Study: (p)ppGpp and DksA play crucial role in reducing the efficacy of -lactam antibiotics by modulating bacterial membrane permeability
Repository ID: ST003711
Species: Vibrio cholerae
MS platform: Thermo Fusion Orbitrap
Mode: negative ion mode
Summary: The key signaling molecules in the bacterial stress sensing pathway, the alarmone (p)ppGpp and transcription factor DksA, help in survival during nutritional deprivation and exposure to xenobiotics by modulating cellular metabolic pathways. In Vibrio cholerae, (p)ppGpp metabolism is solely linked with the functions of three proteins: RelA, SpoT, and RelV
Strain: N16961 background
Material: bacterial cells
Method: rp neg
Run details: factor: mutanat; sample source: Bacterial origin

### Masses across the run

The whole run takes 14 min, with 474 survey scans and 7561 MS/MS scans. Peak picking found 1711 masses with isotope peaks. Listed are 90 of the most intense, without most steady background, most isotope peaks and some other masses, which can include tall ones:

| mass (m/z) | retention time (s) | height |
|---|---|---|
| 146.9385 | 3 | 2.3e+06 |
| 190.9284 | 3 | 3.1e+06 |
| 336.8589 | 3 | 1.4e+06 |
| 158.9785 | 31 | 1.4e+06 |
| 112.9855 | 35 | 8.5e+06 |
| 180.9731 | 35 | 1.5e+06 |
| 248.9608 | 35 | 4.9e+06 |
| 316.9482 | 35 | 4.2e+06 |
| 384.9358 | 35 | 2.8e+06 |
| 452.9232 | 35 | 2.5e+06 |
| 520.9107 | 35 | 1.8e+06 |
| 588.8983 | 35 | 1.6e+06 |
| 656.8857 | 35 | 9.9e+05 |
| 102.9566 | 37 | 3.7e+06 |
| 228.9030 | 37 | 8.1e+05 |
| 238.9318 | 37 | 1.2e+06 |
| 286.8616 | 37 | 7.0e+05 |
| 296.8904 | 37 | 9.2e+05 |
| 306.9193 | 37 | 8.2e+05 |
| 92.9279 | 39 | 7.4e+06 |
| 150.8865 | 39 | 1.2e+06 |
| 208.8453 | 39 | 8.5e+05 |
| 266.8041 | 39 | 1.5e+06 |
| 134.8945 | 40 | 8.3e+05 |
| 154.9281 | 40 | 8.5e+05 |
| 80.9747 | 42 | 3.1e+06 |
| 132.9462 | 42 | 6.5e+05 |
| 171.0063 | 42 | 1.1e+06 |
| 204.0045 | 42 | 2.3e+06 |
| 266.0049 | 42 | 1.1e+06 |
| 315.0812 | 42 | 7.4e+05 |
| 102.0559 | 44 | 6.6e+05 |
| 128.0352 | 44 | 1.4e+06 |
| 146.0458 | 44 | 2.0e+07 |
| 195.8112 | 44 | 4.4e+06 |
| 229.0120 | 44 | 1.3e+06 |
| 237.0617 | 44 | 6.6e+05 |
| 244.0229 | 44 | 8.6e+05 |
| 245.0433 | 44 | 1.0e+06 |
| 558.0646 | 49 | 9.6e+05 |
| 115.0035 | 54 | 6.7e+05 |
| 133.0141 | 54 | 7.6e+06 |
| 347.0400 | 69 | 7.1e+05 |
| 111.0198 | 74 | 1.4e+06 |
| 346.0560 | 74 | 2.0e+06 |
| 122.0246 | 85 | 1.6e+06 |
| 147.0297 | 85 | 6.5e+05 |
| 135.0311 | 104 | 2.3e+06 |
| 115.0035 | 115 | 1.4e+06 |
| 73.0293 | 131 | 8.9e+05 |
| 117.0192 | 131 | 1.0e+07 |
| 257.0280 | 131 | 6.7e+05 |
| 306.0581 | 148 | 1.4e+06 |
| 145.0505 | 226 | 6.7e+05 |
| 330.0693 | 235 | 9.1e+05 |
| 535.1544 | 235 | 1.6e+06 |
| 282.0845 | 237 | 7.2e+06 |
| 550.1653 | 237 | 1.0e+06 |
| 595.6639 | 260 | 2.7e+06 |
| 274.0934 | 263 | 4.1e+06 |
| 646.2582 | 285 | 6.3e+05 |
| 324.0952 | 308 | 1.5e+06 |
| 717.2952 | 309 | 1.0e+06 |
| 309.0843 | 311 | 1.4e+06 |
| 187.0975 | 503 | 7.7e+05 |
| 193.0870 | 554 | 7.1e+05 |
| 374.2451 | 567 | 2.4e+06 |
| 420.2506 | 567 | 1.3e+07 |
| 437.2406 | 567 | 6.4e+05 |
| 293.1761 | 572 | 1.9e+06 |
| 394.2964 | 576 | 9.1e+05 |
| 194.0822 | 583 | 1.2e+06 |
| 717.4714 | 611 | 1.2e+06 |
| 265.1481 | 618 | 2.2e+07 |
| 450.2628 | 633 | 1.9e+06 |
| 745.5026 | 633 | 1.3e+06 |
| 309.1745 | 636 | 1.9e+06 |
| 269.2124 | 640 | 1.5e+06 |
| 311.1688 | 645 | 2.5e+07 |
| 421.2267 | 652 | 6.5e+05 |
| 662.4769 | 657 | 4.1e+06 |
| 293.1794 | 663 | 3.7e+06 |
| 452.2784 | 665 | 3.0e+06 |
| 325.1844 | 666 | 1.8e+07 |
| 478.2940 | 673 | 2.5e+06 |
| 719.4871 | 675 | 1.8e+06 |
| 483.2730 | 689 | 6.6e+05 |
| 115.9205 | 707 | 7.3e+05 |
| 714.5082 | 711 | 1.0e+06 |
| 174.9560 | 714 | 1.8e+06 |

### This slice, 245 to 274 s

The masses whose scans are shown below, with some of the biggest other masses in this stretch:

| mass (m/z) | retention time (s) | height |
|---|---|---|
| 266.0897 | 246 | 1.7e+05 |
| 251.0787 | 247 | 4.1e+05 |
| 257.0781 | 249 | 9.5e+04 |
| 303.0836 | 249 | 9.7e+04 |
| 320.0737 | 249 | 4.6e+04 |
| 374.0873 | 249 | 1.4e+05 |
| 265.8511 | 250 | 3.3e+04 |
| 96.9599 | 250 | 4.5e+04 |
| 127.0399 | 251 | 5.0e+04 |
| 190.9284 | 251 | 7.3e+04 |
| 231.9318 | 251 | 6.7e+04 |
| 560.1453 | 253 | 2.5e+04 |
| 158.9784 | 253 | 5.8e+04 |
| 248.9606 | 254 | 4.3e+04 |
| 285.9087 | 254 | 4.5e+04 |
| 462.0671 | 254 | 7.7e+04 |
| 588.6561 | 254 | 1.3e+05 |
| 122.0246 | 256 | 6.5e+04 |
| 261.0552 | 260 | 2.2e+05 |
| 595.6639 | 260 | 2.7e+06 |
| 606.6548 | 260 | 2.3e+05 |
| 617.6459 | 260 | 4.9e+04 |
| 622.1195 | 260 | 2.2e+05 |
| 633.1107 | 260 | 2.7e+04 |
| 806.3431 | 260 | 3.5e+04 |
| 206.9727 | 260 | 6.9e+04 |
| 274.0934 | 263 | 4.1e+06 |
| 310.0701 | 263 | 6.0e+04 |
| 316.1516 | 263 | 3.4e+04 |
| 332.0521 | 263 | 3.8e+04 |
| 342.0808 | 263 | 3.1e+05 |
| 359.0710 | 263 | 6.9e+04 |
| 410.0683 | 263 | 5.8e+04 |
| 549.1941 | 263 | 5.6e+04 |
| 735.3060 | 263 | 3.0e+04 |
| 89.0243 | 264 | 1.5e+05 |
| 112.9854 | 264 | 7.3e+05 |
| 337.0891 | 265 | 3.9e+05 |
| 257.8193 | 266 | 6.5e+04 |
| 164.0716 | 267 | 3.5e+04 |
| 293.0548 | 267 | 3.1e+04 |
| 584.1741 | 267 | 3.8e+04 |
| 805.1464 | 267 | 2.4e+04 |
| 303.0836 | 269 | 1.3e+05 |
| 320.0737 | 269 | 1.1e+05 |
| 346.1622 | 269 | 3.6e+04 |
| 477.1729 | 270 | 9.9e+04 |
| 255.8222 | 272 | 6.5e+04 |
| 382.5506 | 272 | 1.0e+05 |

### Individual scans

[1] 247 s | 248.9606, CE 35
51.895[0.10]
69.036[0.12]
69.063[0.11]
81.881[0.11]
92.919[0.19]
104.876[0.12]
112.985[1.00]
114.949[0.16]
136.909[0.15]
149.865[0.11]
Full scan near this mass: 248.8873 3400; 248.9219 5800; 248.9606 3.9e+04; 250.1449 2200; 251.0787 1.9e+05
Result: Reads as inorganic or metal-containing ion. A better scan would help confirm this.

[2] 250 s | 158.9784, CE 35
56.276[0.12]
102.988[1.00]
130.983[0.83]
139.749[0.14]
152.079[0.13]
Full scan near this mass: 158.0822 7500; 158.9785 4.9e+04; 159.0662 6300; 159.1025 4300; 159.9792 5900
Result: Probably not a sample metabolite as such: magnesium adduct ion, MgC3H3O6-. A better scan would help confirm this.

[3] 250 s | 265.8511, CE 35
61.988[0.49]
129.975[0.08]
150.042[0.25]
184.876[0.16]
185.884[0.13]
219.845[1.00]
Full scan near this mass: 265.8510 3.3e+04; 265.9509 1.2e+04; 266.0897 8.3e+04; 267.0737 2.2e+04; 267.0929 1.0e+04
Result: Reads as inorganic or metal-containing ion. The spectrum may be mixed.

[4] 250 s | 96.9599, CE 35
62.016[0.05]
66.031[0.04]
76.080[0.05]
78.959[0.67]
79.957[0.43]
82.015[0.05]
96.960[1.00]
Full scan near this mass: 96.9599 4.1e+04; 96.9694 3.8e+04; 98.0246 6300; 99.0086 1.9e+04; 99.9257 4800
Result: Reads as inorganic or metal-containing ion. A better scan would help confirm this.

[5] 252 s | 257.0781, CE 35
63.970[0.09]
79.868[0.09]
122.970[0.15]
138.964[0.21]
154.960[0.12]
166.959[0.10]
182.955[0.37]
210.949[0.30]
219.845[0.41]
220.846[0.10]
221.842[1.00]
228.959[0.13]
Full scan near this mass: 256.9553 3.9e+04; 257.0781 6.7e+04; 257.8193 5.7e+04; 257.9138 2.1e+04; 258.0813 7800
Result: Reads as inorganic or metal-containing ion. The spectrum may be mixed.

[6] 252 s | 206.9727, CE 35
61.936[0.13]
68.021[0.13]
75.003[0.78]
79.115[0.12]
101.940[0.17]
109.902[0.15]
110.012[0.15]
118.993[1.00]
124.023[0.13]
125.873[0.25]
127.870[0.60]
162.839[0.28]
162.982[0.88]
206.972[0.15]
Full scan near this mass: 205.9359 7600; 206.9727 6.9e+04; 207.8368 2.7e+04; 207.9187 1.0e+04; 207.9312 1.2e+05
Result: Reads as inorganic or metal-containing ion.

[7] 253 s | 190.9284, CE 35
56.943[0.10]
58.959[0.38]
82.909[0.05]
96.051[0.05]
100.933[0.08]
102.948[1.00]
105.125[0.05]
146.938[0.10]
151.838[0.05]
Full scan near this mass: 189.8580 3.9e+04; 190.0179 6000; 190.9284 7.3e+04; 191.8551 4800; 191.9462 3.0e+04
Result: Reads as inorganic or metal-containing ion.

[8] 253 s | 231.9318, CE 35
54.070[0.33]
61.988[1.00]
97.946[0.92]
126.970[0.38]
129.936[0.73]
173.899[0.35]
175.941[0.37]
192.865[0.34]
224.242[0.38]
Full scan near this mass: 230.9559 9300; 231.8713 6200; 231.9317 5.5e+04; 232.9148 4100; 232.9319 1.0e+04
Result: Reads as inorganic or metal-containing ion.

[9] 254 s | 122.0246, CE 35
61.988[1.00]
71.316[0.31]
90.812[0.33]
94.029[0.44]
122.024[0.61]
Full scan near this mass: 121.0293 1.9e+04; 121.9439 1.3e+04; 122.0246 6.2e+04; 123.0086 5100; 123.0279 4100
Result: Tentative composition C6H4NO2-. Some main peaks are unassigned, so the spectrum may be mixed.

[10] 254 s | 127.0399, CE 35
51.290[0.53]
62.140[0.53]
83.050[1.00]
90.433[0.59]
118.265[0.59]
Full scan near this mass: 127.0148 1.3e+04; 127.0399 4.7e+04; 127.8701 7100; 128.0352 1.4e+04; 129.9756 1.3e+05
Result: Tentative composition C6H7O3-. A better scan would help confirm this. Some main peaks are unassigned, so the spectrum may be mixed.

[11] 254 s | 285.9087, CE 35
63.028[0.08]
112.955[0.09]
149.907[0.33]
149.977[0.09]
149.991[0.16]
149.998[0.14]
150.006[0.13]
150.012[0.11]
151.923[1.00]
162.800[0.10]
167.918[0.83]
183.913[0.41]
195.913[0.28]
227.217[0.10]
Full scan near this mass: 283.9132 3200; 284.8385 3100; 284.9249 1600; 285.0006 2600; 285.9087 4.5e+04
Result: Reads as inorganic or metal-containing ion.

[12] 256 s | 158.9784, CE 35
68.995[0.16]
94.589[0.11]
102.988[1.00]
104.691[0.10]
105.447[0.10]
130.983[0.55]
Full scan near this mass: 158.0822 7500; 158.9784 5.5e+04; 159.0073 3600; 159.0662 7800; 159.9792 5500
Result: Probably not a sample metabolite as such: magnesium adduct ion, MgC3H3O6-. A better scan would help confirm this.

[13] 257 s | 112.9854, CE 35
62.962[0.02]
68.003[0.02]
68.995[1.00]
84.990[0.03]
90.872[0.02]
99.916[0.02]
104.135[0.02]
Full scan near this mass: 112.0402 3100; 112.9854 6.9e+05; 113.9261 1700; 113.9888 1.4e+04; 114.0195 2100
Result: [M-H]- of C2HF3O2; best candidate, uncertain: Trifluoroacetic acid, O=C(O)C(F)(F)F. Class: Carboxylic acids and derivatives.
Assigned peaks: 68.995 CF3- (CO2 lost)
Possible structures for C2HF3O2 [M-H]- (probability): Trifluoroacetic acid, O=C(O)C(F)(F)F (0.51); other (0.49)

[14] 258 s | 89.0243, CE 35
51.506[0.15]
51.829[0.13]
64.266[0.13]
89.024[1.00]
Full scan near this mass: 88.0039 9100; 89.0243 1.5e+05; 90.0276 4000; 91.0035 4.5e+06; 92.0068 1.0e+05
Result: Composition C3H5O3-; not identified further. A better scan would help confirm this.

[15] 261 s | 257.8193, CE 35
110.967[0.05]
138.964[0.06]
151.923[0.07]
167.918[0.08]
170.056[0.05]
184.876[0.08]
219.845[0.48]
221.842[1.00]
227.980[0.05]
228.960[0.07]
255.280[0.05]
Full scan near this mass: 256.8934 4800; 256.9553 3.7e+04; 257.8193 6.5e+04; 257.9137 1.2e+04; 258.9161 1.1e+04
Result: Reads as inorganic or metal-containing ion.

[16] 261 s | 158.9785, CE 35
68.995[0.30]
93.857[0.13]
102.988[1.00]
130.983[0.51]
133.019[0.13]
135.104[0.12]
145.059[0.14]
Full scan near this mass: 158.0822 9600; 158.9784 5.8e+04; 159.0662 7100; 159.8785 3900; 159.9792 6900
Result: Probably not a sample metabolite as such: magnesium adduct ion, MgC3H3O6-. A better scan would help confirm this.

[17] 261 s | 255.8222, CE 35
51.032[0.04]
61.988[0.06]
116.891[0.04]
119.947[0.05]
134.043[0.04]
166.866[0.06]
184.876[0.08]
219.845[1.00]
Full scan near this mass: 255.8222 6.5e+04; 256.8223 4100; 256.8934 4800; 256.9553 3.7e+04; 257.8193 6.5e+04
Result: Reads as inorganic or metal-containing ion.

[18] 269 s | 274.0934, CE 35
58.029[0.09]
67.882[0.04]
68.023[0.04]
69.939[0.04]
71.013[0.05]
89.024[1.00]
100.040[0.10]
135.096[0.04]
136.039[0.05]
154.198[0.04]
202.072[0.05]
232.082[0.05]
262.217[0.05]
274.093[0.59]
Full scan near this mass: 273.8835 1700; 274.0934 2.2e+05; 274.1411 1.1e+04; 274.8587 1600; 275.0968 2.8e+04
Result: Composition C11H16NO7-; not identified further.
Assigned peaks: 274.093 C11H16NO7- (precursor); 232.082 C9H14NO6- (C2H2O lost); 202.072 C8H12NO5- (C3H4O2 lost); 136.039 C7H6NO2-; 100.040 C4H6NO2-; 89.024 C3H5O3-; 71.013 C3H3O2-; 58.029 C2H4NO-

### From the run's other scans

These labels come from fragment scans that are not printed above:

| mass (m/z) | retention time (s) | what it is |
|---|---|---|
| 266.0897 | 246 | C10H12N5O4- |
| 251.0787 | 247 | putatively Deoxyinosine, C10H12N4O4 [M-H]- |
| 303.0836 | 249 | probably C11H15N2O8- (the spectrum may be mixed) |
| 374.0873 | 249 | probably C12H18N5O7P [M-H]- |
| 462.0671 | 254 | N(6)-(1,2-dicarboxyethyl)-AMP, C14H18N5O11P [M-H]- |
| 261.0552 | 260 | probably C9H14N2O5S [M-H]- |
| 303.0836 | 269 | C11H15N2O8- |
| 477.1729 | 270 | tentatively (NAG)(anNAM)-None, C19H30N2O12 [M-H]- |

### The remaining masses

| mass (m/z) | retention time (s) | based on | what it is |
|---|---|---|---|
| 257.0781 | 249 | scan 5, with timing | probably [M-H]- of the molecule that gives 303.0836 (C10H14N2O6) |
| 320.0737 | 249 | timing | probably [M+NO3]- of the molecule that gives 303.0836 (C10H14N2O6) |
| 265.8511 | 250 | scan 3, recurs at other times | probably an inorganic or metal-containing ion (perhaps background, or a peak's tail) |
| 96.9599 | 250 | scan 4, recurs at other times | probably an inorganic or metal-containing ion (perhaps background, or a peak's tail) |
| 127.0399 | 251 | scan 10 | tentatively C6H7O3- (the spectrum may be mixed) |
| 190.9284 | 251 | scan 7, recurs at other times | probably an inorganic or metal-containing ion (perhaps background, or a peak's tail) |
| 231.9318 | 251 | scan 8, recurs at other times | probably an inorganic or metal-containing ion (perhaps background, or a peak's tail) |
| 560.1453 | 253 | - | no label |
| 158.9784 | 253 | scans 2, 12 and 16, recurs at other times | probably a magnesium adduct ion (perhaps background, or a peak's tail) |
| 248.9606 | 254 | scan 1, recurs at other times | probably an inorganic or metal-containing ion (perhaps background, or a peak's tail) |
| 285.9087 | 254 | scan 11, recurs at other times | probably an inorganic or metal-containing ion (perhaps background, or a peak's tail) |
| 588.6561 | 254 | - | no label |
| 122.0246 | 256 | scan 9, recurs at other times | tentatively C6H4NO2- (the spectrum may be mixed) (perhaps background, or a peak's tail) |
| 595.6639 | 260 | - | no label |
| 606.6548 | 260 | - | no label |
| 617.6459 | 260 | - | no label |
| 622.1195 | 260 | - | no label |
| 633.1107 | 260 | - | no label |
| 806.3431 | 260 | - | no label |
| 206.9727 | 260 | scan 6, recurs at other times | probably an inorganic or metal-containing ion (perhaps background, or a peak's tail) |
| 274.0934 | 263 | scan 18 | C11H16NO7-, which with 310.0701, 337.0891, 342.0808 and 549.1941 fits [M-H]- of C11H17NO7 |
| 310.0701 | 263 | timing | probably [M+Cl]- of the molecule that gives 274.0934 (C11H17NO7) |
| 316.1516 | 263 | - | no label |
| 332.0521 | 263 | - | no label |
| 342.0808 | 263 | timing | probably [M-H+HCOONa]- of the molecule that gives 274.0934 (C11H17NO7) |
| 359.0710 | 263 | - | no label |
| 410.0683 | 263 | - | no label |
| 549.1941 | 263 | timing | probably [2M-H]- of the molecule that gives 274.0934 (C11H17NO7) |
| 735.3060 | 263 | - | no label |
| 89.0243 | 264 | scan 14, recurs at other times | probably C3H5O3- (perhaps background, or a peak's tail) |
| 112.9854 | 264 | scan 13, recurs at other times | tentatively Trifluoroacetic acid, C2HF3O2 [M-H]-, usually a lab contaminant (perhaps background, or a peak's tail) |
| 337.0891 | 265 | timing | probably [M+NO3]- of the molecule that gives 274.0934 (C11H17NO7) |
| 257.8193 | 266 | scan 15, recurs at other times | probably an inorganic or metal-containing ion (perhaps background, or a peak's tail) |
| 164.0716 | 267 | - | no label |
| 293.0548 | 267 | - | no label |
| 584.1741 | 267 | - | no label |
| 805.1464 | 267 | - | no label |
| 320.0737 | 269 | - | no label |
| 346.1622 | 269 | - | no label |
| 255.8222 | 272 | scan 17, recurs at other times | probably an inorganic or metal-containing ion (perhaps background, or a peak's tail) |
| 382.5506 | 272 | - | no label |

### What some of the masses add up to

- At 249 s, 3 masses probably come from one molecule, C10H14N2O6: 303.0836 [M+HCOO]-, 257.0781 [M-H]- and 320.0737 [M+NO3]-.
- At 263 s, 5 masses probably come from one molecule, C11H17NO7: 274.0934 [M-H]-, 310.0701 [M+Cl]-, 337.0891 [M+NO3]-, 342.0808 [M-H+HCOONa]- and 549.1941 [2M-H]-.